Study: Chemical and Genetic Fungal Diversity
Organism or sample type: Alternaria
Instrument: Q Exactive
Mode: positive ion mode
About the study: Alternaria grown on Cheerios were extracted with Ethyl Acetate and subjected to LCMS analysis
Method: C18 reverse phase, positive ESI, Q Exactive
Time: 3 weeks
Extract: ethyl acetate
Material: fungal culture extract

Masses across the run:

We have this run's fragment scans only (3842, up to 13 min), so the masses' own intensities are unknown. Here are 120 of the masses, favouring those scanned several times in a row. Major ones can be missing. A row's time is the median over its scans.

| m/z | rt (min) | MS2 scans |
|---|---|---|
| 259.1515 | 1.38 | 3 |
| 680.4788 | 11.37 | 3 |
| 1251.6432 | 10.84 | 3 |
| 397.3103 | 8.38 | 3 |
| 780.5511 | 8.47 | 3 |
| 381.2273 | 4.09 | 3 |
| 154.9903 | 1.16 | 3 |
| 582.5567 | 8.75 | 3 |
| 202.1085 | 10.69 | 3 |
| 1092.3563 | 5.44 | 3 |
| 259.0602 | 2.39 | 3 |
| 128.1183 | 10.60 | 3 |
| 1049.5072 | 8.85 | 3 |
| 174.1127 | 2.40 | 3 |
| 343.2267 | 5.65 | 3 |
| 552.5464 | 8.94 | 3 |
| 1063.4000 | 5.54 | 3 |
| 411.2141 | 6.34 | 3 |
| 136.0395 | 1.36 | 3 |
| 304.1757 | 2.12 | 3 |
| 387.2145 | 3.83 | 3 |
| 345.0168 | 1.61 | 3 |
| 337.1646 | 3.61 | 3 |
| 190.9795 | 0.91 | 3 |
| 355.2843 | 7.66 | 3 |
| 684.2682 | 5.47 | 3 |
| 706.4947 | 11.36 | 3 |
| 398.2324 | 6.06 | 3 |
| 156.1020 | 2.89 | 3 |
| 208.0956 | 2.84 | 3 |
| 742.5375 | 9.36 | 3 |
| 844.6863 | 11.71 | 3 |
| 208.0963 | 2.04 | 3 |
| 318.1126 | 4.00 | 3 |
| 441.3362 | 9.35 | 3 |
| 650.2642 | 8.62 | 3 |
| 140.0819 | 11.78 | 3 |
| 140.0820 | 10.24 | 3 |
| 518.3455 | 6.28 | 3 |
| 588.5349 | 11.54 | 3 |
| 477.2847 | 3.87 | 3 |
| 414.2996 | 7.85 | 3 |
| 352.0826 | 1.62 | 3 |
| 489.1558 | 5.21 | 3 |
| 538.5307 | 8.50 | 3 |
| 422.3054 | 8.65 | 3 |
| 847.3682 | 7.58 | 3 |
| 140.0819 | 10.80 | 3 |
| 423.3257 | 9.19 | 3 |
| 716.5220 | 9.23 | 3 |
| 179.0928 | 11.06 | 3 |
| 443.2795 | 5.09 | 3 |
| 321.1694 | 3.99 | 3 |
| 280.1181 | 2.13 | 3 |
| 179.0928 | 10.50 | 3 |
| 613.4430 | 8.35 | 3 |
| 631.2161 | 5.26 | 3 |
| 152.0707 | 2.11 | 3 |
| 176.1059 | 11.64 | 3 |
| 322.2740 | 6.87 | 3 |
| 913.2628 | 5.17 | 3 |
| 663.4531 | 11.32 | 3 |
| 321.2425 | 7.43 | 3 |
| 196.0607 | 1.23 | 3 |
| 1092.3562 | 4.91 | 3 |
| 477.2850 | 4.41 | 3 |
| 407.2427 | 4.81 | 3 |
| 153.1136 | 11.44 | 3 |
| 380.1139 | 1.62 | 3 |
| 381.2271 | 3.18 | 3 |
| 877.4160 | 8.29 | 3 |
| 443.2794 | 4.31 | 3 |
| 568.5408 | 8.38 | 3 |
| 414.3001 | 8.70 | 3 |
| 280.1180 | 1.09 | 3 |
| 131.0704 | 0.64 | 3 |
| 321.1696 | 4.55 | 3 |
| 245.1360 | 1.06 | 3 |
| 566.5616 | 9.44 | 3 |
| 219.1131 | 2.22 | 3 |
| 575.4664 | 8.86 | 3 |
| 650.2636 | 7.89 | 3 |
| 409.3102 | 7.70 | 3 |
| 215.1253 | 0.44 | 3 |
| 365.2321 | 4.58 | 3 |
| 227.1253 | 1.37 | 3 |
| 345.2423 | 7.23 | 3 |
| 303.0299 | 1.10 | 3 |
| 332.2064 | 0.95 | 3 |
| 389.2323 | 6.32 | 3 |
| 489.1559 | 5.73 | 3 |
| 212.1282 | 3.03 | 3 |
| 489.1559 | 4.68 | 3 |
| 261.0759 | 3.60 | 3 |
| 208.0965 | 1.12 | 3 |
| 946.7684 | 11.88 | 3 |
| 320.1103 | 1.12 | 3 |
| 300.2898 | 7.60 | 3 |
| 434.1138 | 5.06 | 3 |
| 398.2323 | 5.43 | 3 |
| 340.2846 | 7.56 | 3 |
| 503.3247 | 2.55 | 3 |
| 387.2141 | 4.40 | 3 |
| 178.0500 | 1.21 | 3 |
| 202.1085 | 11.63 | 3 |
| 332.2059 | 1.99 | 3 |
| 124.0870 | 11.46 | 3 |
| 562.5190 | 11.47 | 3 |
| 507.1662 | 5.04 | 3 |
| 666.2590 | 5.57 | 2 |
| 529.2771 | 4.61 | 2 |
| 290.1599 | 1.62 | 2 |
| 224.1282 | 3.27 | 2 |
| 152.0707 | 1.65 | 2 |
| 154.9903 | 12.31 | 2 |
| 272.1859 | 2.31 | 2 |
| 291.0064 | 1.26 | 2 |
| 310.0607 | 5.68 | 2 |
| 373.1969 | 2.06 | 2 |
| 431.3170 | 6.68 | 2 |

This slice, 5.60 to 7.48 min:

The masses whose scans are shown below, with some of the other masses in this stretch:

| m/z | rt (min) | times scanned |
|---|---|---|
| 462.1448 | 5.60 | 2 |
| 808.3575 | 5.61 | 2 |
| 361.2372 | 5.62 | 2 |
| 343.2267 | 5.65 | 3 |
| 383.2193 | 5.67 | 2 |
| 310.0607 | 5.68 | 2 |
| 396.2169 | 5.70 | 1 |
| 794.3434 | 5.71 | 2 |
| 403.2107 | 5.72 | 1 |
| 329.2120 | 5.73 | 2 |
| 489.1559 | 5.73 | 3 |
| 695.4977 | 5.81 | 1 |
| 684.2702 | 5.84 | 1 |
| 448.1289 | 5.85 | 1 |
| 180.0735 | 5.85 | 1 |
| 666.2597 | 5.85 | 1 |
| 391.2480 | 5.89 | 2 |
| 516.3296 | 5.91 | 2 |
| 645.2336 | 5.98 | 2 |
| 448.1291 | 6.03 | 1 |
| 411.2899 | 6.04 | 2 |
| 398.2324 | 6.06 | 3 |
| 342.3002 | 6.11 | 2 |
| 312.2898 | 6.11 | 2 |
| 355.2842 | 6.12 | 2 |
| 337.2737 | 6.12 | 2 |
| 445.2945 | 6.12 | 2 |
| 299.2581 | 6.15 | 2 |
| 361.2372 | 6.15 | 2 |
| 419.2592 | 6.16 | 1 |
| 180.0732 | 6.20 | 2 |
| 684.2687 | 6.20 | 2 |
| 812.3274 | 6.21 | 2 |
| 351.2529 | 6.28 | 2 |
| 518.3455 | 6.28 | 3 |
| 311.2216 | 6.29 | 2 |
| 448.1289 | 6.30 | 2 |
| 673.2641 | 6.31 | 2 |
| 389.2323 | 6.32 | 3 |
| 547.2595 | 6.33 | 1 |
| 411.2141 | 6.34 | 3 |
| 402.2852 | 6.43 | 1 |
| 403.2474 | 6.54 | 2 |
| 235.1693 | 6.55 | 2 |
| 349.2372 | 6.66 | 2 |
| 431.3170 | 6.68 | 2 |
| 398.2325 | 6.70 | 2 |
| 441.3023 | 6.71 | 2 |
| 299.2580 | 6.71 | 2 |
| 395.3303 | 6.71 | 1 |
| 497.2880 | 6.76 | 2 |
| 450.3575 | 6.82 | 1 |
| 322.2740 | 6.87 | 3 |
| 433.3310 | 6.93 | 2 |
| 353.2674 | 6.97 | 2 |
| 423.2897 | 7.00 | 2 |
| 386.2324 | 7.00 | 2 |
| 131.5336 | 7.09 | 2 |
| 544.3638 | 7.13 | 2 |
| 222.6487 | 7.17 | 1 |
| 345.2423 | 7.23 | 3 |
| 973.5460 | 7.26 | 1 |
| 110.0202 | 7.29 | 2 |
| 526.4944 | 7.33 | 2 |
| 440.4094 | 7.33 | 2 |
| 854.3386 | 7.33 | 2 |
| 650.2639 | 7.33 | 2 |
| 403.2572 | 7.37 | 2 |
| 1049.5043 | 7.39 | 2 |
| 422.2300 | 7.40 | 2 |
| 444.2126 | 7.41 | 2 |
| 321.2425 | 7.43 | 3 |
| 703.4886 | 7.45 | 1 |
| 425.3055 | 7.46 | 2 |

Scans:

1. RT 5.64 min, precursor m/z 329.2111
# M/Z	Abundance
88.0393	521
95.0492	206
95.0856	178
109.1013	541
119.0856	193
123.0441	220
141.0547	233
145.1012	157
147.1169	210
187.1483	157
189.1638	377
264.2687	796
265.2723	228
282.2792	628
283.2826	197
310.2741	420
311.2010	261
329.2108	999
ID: Ion formula C21H29O3+; adduct and structure open.
Peak formulas, by exact mass:
m/z 329.2108 C21H29O3+ (precursor)
m/z 311.2010 C21H27O2+
m/z 189.1638 C14H21+
m/z 187.1483 C14H19+
m/z 147.1169 C11H15+
m/z 145.1012 C11H13+
m/z 141.0547 C7H9O3+
m/z 123.0441 C7H7O2+
m/z 119.0856 C9H11+
m/z 109.1013 C8H13+
m/z 95.0856 C7H11+
m/z 95.0492 C6H7O+

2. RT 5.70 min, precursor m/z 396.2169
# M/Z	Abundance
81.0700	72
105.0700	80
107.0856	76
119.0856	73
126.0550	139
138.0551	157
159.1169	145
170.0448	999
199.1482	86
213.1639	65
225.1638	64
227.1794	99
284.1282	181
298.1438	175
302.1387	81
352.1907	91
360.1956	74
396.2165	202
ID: Ion formula C24H30NO4+; adduct and structure open.
Peak formulas, by exact mass:
m/z 396.2165 C24H30NO4+ (precursor)
m/z 360.1956 C24H26NO2+
m/z 352.1907 C22H26NO3+
m/z 302.1387 C17H20NO4+
m/z 298.1438 C18H20NO3+
m/z 284.1282 C17H18NO3+
m/z 227.1794 C17H23+
m/z 225.1638 C17H21+
m/z 213.1639 C16H21+
m/z 199.1482 C15H19+
m/z 170.0448 C7H8NO4+
m/z 159.1169 C12H15+
m/z 138.0551 C7H8NO2+
m/z 126.0550 C6H8NO2+
m/z 119.0856 C9H11+
m/z 107.0856 C8H11+
m/z 105.0700 C8H9+
m/z 81.0700 C6H9+

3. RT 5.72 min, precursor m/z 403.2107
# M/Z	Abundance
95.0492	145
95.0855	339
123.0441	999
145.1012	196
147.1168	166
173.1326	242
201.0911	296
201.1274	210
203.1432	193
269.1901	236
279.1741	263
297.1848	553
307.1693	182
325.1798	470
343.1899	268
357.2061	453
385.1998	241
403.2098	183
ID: Ion formula C23H31O6+; adduct and structure open.
Peak formulas, by exact mass:
m/z 403.2098 C23H31O6+ (precursor)
m/z 385.1998 C23H29O5+
m/z 357.2061 C22H29O4+
m/z 343.1899 C21H27O4+
m/z 325.1798 C21H25O3+
m/z 307.1693 C21H23O2+
m/z 297.1848 C20H25O2+
m/z 279.1741 C20H23O+
m/z 269.1901 C19H25O+
m/z 203.1432 C14H19O+
m/z 201.1274 C14H17O+
m/z 201.0911 C13H13O2+
m/z 173.1326 C13H17+
m/z 147.1168 C11H15+
m/z 145.1012 C11H13+
m/z 123.0441 C7H7O2+
m/z 95.0855 C7H11+
m/z 95.0492 C6H7O+

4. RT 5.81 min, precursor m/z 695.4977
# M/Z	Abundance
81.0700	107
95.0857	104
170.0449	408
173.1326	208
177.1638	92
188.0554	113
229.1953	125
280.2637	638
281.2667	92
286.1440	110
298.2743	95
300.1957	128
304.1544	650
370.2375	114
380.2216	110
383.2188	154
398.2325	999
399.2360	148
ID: By mass alone: 173.1326 C13H17+, 170.0449 C7H8NO4+, 95.0857 C7H11+, 81.0700 C6H9+.

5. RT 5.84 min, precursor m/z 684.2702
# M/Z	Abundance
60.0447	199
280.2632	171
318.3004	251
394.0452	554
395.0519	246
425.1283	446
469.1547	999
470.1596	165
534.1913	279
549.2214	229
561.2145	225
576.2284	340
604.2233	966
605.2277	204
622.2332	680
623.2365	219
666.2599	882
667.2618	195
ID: Mass differences fit H2O to 666.2599. By mass alone: 60.0447 C2H6NO+.

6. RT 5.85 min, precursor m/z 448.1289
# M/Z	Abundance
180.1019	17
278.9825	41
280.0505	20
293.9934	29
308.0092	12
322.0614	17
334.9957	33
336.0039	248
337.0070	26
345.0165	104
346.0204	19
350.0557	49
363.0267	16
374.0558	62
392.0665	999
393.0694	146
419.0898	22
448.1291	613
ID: Likely metal adduct ion.

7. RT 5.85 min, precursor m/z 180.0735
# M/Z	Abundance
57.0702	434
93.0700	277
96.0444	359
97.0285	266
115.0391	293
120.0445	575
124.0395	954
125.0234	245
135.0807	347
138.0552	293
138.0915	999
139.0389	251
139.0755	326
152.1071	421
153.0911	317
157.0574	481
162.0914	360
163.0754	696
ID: By mass alone: 97.0285 C5H5O2+, 96.0444 C5H6NO+, 57.0702 C4H9+.

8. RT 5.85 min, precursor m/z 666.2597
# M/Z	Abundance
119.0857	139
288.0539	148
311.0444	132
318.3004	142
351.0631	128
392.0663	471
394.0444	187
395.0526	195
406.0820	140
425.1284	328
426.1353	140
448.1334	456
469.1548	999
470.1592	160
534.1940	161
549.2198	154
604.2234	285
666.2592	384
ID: By mass alone: 119.0857 C9H11+.

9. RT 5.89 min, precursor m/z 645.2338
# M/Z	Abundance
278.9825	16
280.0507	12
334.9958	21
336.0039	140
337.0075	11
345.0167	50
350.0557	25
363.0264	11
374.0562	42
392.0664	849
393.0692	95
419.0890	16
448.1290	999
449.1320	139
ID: Best ion formula, uncertain: C33H39O13+. What was isolated is the M+2 isotope of that ion.

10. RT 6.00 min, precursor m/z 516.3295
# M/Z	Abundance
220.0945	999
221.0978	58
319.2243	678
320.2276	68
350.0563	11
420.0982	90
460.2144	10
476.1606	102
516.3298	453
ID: Likely formula C28H47NO6 ([M+Na]+, ion C28H47NNaO6+).
Peak formulas, by exact mass:
m/z 516.3298 C28H47NNaO6+ (precursor)
m/z 319.2243 C18H32NaO3+
m/z 220.0945 C10H15NNaO3+

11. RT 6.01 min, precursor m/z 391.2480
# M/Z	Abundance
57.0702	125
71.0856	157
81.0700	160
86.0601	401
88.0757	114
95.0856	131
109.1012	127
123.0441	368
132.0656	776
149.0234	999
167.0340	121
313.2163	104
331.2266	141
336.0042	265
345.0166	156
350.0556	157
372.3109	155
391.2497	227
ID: Likely formula C23H34O5 ([M+H]+, ion C23H35O5+).
Peak formulas, by exact mass:
m/z 391.2497 C23H35O5+ (precursor)
m/z 331.2266 C21H31O3+
m/z 313.2163 C21H29O2+
m/z 167.0340 C8H7O4+
m/z 149.0234 C8H5O3+
m/z 123.0441 C7H7O2+
m/z 109.1012 C8H13+
m/z 95.0856 C7H11+
m/z 81.0700 C6H9+
m/z 71.0856 C5H11+
m/z 57.0702 C4H9+

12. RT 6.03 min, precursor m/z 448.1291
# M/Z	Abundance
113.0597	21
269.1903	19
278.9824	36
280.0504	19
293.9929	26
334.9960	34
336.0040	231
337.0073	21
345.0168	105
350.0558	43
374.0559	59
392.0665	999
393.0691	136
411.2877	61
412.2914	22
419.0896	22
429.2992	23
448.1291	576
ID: Likely metal adduct ion.

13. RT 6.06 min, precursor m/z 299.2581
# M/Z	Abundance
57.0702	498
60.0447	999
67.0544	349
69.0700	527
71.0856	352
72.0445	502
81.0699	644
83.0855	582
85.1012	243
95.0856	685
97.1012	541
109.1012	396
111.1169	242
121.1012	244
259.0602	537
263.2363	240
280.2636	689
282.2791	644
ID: Likely formula C18H34O3 ([M+H]+, ion C18H35O3+).
Peak formulas, by exact mass:
m/z 263.2363 C18H31O+
m/z 121.1012 C9H13+
m/z 111.1169 C8H15+
m/z 109.1012 C8H13+
m/z 97.1012 C7H13+
m/z 95.0856 C7H11+
m/z 85.1012 C6H13+
m/z 83.0855 C6H11+
m/z 81.0699 C6H9+
m/z 71.0856 C5H11+
m/z 69.0700 C5H9+
m/z 67.0544 C5H7+
m/z 57.0702 C4H9+
Ranked candidates for C18H34O3 [M+H]+:
FA 18:1+1O, CCCCCCCCC1OC1CCCCCCCC(=O)O: 0.08
none of these: 0.92

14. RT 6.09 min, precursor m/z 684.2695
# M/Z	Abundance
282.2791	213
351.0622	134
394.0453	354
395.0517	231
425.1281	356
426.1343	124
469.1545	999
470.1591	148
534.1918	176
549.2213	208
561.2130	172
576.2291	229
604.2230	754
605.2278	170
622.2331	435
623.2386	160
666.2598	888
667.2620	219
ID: Mass differences fit H2O to 666.2598.

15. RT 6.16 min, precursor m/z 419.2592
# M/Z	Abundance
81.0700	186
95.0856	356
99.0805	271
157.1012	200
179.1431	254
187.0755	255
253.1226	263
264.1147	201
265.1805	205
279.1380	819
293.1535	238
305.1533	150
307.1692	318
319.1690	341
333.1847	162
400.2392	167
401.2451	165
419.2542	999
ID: Formula candidates: C28H35O3+ 0.80. Under C28H35O3+: peaks explained: 333.1847 C23H25O2+, 319.1690 C22H23O2+, 307.1692 C21H23O2+, 305.1533 C21H21O2+, 293.1535 C20H21O2+, 279.1380 C19H19O2+, 265.1805 C16H25O3+, 253.1226 C17H17O2+, 187.0755 C12H11O2+, 179.1431 C12H19O+, 157.1012 C12H13+, 99.0805 C6H11O+, 95.0856 C7H11+, 81.0700 C6H9+.

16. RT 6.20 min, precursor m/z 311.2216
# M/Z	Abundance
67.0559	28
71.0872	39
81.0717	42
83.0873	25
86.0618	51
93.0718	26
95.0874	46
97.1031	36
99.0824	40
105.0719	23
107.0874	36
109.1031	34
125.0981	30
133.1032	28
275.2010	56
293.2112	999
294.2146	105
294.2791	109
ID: Likely formula C18H30O4 ([M+H]+, ion C18H31O4+). A better scan would help confirm this.
Peak formulas, by exact mass:
m/z 293.2112 C18H29O3+
m/z 275.2010 C18H27O2+

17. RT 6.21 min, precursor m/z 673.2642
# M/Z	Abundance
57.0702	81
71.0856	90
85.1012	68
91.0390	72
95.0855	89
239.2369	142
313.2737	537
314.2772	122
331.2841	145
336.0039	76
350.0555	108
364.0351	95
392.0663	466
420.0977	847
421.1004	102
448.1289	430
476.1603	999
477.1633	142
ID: By mass alone: 95.0855 C7H11+, 91.0390 C3H7O3+, 85.1012 C6H13+, 71.0856 C5H11+, 57.0702 C4H9+.

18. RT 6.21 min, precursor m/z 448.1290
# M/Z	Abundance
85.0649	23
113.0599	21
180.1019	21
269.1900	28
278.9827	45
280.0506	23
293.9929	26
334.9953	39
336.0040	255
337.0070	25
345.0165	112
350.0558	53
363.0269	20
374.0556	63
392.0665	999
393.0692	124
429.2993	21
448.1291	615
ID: Likely metal adduct ion.

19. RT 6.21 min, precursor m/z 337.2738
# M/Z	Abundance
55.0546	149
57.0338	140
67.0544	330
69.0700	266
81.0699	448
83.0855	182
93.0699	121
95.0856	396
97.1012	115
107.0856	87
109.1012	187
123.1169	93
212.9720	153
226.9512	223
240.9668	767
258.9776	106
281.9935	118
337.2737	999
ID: Ion formula C21H37O3+; adduct and structure open.
Peak formulas, by exact mass:
m/z 337.2737 C21H37O3+ (precursor)
m/z 123.1169 C9H15+
m/z 109.1012 C8H13+
m/z 107.0856 C8H11+
m/z 97.1012 C7H13+
m/z 95.0856 C7H11+
m/z 93.0699 C7H9+
m/z 83.0855 C6H11+
m/z 81.0699 C6H9+
m/z 69.0700 C5H9+
m/z 67.0544 C5H7+
m/z 57.0338 C3H5O+
m/z 55.0546 C4H7+

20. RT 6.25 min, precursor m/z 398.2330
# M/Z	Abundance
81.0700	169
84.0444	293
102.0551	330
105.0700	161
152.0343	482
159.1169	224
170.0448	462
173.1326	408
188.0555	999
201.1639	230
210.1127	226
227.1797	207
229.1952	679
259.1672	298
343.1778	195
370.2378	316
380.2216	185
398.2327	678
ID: Likely formula C24H31NO4 ([M+H]+, ion C24H32NO4+). Likely class: Pyrrolines.
Peak formulas, by exact mass:
m/z 398.2327 C24H32NO4+ (precursor)
m/z 380.2216 C24H30NO3+
m/z 370.2378 C23H32NO3+
m/z 343.1778 C20H25NO4+•
m/z 229.1952 C17H25+
m/z 227.1797 C17H23+
m/z 210.1127 C11H16NO3+
m/z 201.1639 C15H21+
m/z 173.1326 C13H17+
m/z 170.0448 C7H8NO4+
m/z 159.1169 C12H15+
m/z 152.0343 C7H6NO3+
m/z 105.0700 C8H9+
m/z 102.0551 C4H8NO2+
m/z 84.0444 C4H6NO+
m/z 81.0700 C6H9+
Ranked candidates for C24H31NO4 [M+H]+:
Altercrasin E, CC=CC1C=C2C=CC3CC(C)CCC3C2(C)C(=O)C12C(=O)NC(C(C)O)C2=O: 0.15
CC=CC=CC1C=CC2CC(C)C=CC2C1(C)C(O)=C1C(=O)NC(C(C)O)C1=O (in silico): 0.10
none of these: 0.75

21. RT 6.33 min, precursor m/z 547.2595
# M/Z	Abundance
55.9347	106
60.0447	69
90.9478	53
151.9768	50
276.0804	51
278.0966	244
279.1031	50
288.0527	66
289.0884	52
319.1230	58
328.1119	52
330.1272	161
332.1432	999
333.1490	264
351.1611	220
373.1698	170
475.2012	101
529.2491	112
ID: Level 4: C35H34N2O4 | [M+H]+.
Peak formulas, by exact mass:
m/z 529.2491 C35H33N2O3+
m/z 475.2012 C31H27N2O3+
m/z 373.1698 C27H21N2+
m/z 351.1611 C25H21NO+•
m/z 332.1432 C25H18N+
m/z 330.1272 C25H16N+
m/z 328.1119 C25H14N+
m/z 319.1230 C23H15N2+
m/z 278.0966 C21H12N+
m/z 60.0447 C2H6NO+

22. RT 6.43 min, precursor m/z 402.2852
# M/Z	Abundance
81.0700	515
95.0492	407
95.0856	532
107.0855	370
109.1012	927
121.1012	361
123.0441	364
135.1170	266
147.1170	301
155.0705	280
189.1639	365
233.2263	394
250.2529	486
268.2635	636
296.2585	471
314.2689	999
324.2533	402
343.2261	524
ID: Likely formula C21H39NO6 ([M+H]+, ion C21H40NO6+).
Peak formulas, by exact mass:
m/z 324.2533 C19H34NO3+
m/z 314.2689 C18H36NO3+
m/z 296.2585 C18H34NO2+
m/z 268.2635 C17H34NO+
m/z 250.2529 C17H32N+
m/z 233.2263 C17H29+
m/z 189.1639 C14H21+
m/z 155.0705 C8H11O3+
m/z 147.1170 C11H15+
m/z 135.1170 C10H15+
m/z 123.0441 C7H7O2+
m/z 121.1012 C9H13+
m/z 109.1012 C8H13+
m/z 107.0855 C8H11+
m/z 95.0856 C7H11+
m/z 95.0492 C6H7O+
m/z 81.0700 C6H9+

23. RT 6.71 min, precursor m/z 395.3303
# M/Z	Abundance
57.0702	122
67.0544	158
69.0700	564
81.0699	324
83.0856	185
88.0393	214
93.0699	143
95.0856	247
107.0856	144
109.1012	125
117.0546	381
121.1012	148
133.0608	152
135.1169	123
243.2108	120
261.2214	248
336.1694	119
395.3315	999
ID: Best ion formula, uncertain: C28H43O+.
Peak formulas, by exact mass:
m/z 395.3315 C28H43O+ (precursor)
m/z 261.2214 C18H29O+
m/z 243.2108 C18H27+
m/z 135.1169 C10H15+
m/z 121.1012 C9H13+
m/z 109.1012 C8H13+
m/z 107.0856 C8H11+
m/z 95.0856 C7H11+
m/z 93.0699 C7H9+
m/z 83.0856 C6H11+
m/z 81.0699 C6H9+
m/z 69.0700 C5H9+
m/z 67.0544 C5H7+
m/z 57.0702 C4H9+

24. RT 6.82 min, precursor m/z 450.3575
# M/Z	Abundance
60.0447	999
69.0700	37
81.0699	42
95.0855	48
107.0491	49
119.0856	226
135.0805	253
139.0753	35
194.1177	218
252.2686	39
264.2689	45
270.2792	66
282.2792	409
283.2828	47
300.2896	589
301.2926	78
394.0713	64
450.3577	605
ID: Formula candidates: C27H48NO4+ 0.86. Under C27H48NO4+: fragments: 300.2896 C18H38NO2+, 282.2792 C18H36NO+, 270.2792 C17H36NO+, 264.2689 C18H34N+, 194.1177 C11H16NO2+, 135.0805 C9H11O+, 119.0856 C9H11+, 107.0491 C7H7O+, 95.0855 C7H11+, 81.0699 C6H9+, 60.0447 C2H6NO+.

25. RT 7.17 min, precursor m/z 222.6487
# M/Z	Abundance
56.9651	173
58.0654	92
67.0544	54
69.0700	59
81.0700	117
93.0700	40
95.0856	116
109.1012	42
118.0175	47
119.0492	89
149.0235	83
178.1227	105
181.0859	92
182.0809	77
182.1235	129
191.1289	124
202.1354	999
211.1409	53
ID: No annotation.

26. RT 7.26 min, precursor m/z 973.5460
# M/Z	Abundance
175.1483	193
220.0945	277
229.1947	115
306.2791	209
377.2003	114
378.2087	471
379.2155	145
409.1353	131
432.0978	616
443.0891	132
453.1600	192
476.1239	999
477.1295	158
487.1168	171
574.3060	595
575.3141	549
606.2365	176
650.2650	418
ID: No confident match or formula.

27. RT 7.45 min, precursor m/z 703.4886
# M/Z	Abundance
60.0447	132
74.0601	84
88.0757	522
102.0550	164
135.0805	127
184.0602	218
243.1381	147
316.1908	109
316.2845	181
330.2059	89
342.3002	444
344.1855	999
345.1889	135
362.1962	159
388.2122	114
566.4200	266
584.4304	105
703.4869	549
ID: Formula candidates: C40H67N2O8+ 0.52. Under C40H67N2O8+: fragments: 584.4304 C36H58NO5+, 566.4200 C36H56NO4+, 388.2122 C22H30NO5+, 362.1962 C20H28NO5+, 344.1855 C20H26NO4+, 342.3002 C20H40NO3+, 330.2059 C20H28NO3+, 316.2845 C18H38NO3+, 316.1908 C19H26NO3+, 243.1381 C16H19O2+, 184.0602 C8H10NO4+, 135.0805 C9H11O+, 102.0550 C4H8NO2+, 88.0757 C4H10NO+, 74.0601 C3H8NO+, 60.0447 C2H6NO+.

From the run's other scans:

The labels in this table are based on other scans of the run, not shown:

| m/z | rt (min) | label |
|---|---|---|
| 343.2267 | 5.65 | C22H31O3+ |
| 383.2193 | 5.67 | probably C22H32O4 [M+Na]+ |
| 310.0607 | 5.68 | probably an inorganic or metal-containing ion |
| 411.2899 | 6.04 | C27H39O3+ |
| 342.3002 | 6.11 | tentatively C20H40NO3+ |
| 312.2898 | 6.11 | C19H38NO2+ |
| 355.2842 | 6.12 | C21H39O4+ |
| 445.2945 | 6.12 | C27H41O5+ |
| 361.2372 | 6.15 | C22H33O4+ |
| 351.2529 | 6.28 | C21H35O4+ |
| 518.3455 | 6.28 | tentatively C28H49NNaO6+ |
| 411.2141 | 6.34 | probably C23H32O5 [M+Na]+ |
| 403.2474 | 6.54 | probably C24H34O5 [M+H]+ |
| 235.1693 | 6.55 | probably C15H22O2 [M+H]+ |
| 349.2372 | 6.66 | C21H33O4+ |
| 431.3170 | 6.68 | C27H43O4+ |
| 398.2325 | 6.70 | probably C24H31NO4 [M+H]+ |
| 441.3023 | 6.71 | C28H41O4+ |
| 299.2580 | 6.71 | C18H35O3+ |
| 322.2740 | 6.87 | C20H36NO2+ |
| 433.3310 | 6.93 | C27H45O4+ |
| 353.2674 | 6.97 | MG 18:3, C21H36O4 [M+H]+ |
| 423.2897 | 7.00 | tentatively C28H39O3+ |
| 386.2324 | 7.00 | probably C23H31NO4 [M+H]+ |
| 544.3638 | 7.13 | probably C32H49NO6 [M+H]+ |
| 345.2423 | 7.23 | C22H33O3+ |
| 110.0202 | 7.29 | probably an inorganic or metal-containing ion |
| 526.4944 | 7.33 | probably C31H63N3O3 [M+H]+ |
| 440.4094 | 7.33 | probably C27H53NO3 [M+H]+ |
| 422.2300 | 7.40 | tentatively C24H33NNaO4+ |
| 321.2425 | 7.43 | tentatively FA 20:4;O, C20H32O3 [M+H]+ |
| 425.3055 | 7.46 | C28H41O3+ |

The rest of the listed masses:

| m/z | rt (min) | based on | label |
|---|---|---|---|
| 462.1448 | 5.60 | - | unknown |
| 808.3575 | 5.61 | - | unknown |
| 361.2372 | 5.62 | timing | probably [M+H]+ of the molecule that gives 383.2193 (C22H32O4) |
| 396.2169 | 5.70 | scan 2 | C24H30NO4+ |
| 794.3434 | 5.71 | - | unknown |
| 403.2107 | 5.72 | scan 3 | C23H31O6+ |
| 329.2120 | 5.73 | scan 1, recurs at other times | C21H29O3+ (perhaps background, or a peak's tail) |
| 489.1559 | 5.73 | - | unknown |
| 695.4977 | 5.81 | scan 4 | unknown |
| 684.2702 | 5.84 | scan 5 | unknown |
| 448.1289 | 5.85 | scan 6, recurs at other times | probably a metal adduct ion (perhaps background, or a peak's tail) |
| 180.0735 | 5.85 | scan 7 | unknown |
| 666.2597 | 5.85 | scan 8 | unknown |
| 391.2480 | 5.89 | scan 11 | probably C23H34O5 [M+H]+ |
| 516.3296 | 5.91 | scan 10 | probably C28H47NO6 [M+Na]+ |
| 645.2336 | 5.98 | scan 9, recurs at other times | perhaps an isotope peak of C33H39O13+ (perhaps background, or a peak's tail) |
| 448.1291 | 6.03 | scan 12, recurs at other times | probably a metal adduct ion (perhaps background, or a peak's tail) |
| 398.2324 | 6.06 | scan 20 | probably C24H31NO4 [M+H]+ |
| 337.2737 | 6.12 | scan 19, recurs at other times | C21H37O3+ (perhaps background, or a peak's tail) |
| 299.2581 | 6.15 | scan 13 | probably C18H34O3 [M+H]+ |
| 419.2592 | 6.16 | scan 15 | unknown |
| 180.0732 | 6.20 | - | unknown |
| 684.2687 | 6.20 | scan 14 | unknown |
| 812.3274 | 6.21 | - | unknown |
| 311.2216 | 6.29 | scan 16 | probably C18H30O4 [M+H]+ |
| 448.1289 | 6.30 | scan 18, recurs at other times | probably a metal adduct ion (perhaps background, or a peak's tail) |
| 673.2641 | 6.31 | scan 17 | unknown |
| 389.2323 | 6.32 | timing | probably [M+H]+ of the molecule that gives 411.2141 (C23H32O5) |
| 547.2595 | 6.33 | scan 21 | probably C35H34N2O4 [M+H]+ |
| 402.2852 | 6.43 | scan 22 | probably C21H39NO6 [M+H]+ |
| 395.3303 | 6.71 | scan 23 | tentatively C28H43O+ |
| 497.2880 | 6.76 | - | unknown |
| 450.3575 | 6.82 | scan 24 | unknown |
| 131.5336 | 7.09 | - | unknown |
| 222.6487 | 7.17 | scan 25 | unknown |
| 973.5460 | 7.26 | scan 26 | unknown |
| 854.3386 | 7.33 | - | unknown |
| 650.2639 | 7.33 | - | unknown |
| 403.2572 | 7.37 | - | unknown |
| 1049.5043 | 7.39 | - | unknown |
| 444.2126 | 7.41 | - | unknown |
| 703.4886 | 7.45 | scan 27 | unknown |

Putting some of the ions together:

- At 5.67 min, 2 masses probably come from one molecule, C22H32O4: 383.2193 [M+Na]+ and 361.2372 [M+H]+.
- At 6.34 min, 2 masses probably come from one molecule, C23H32O5: 411.2141 [M+Na]+ and 389.2323 [M+H]+.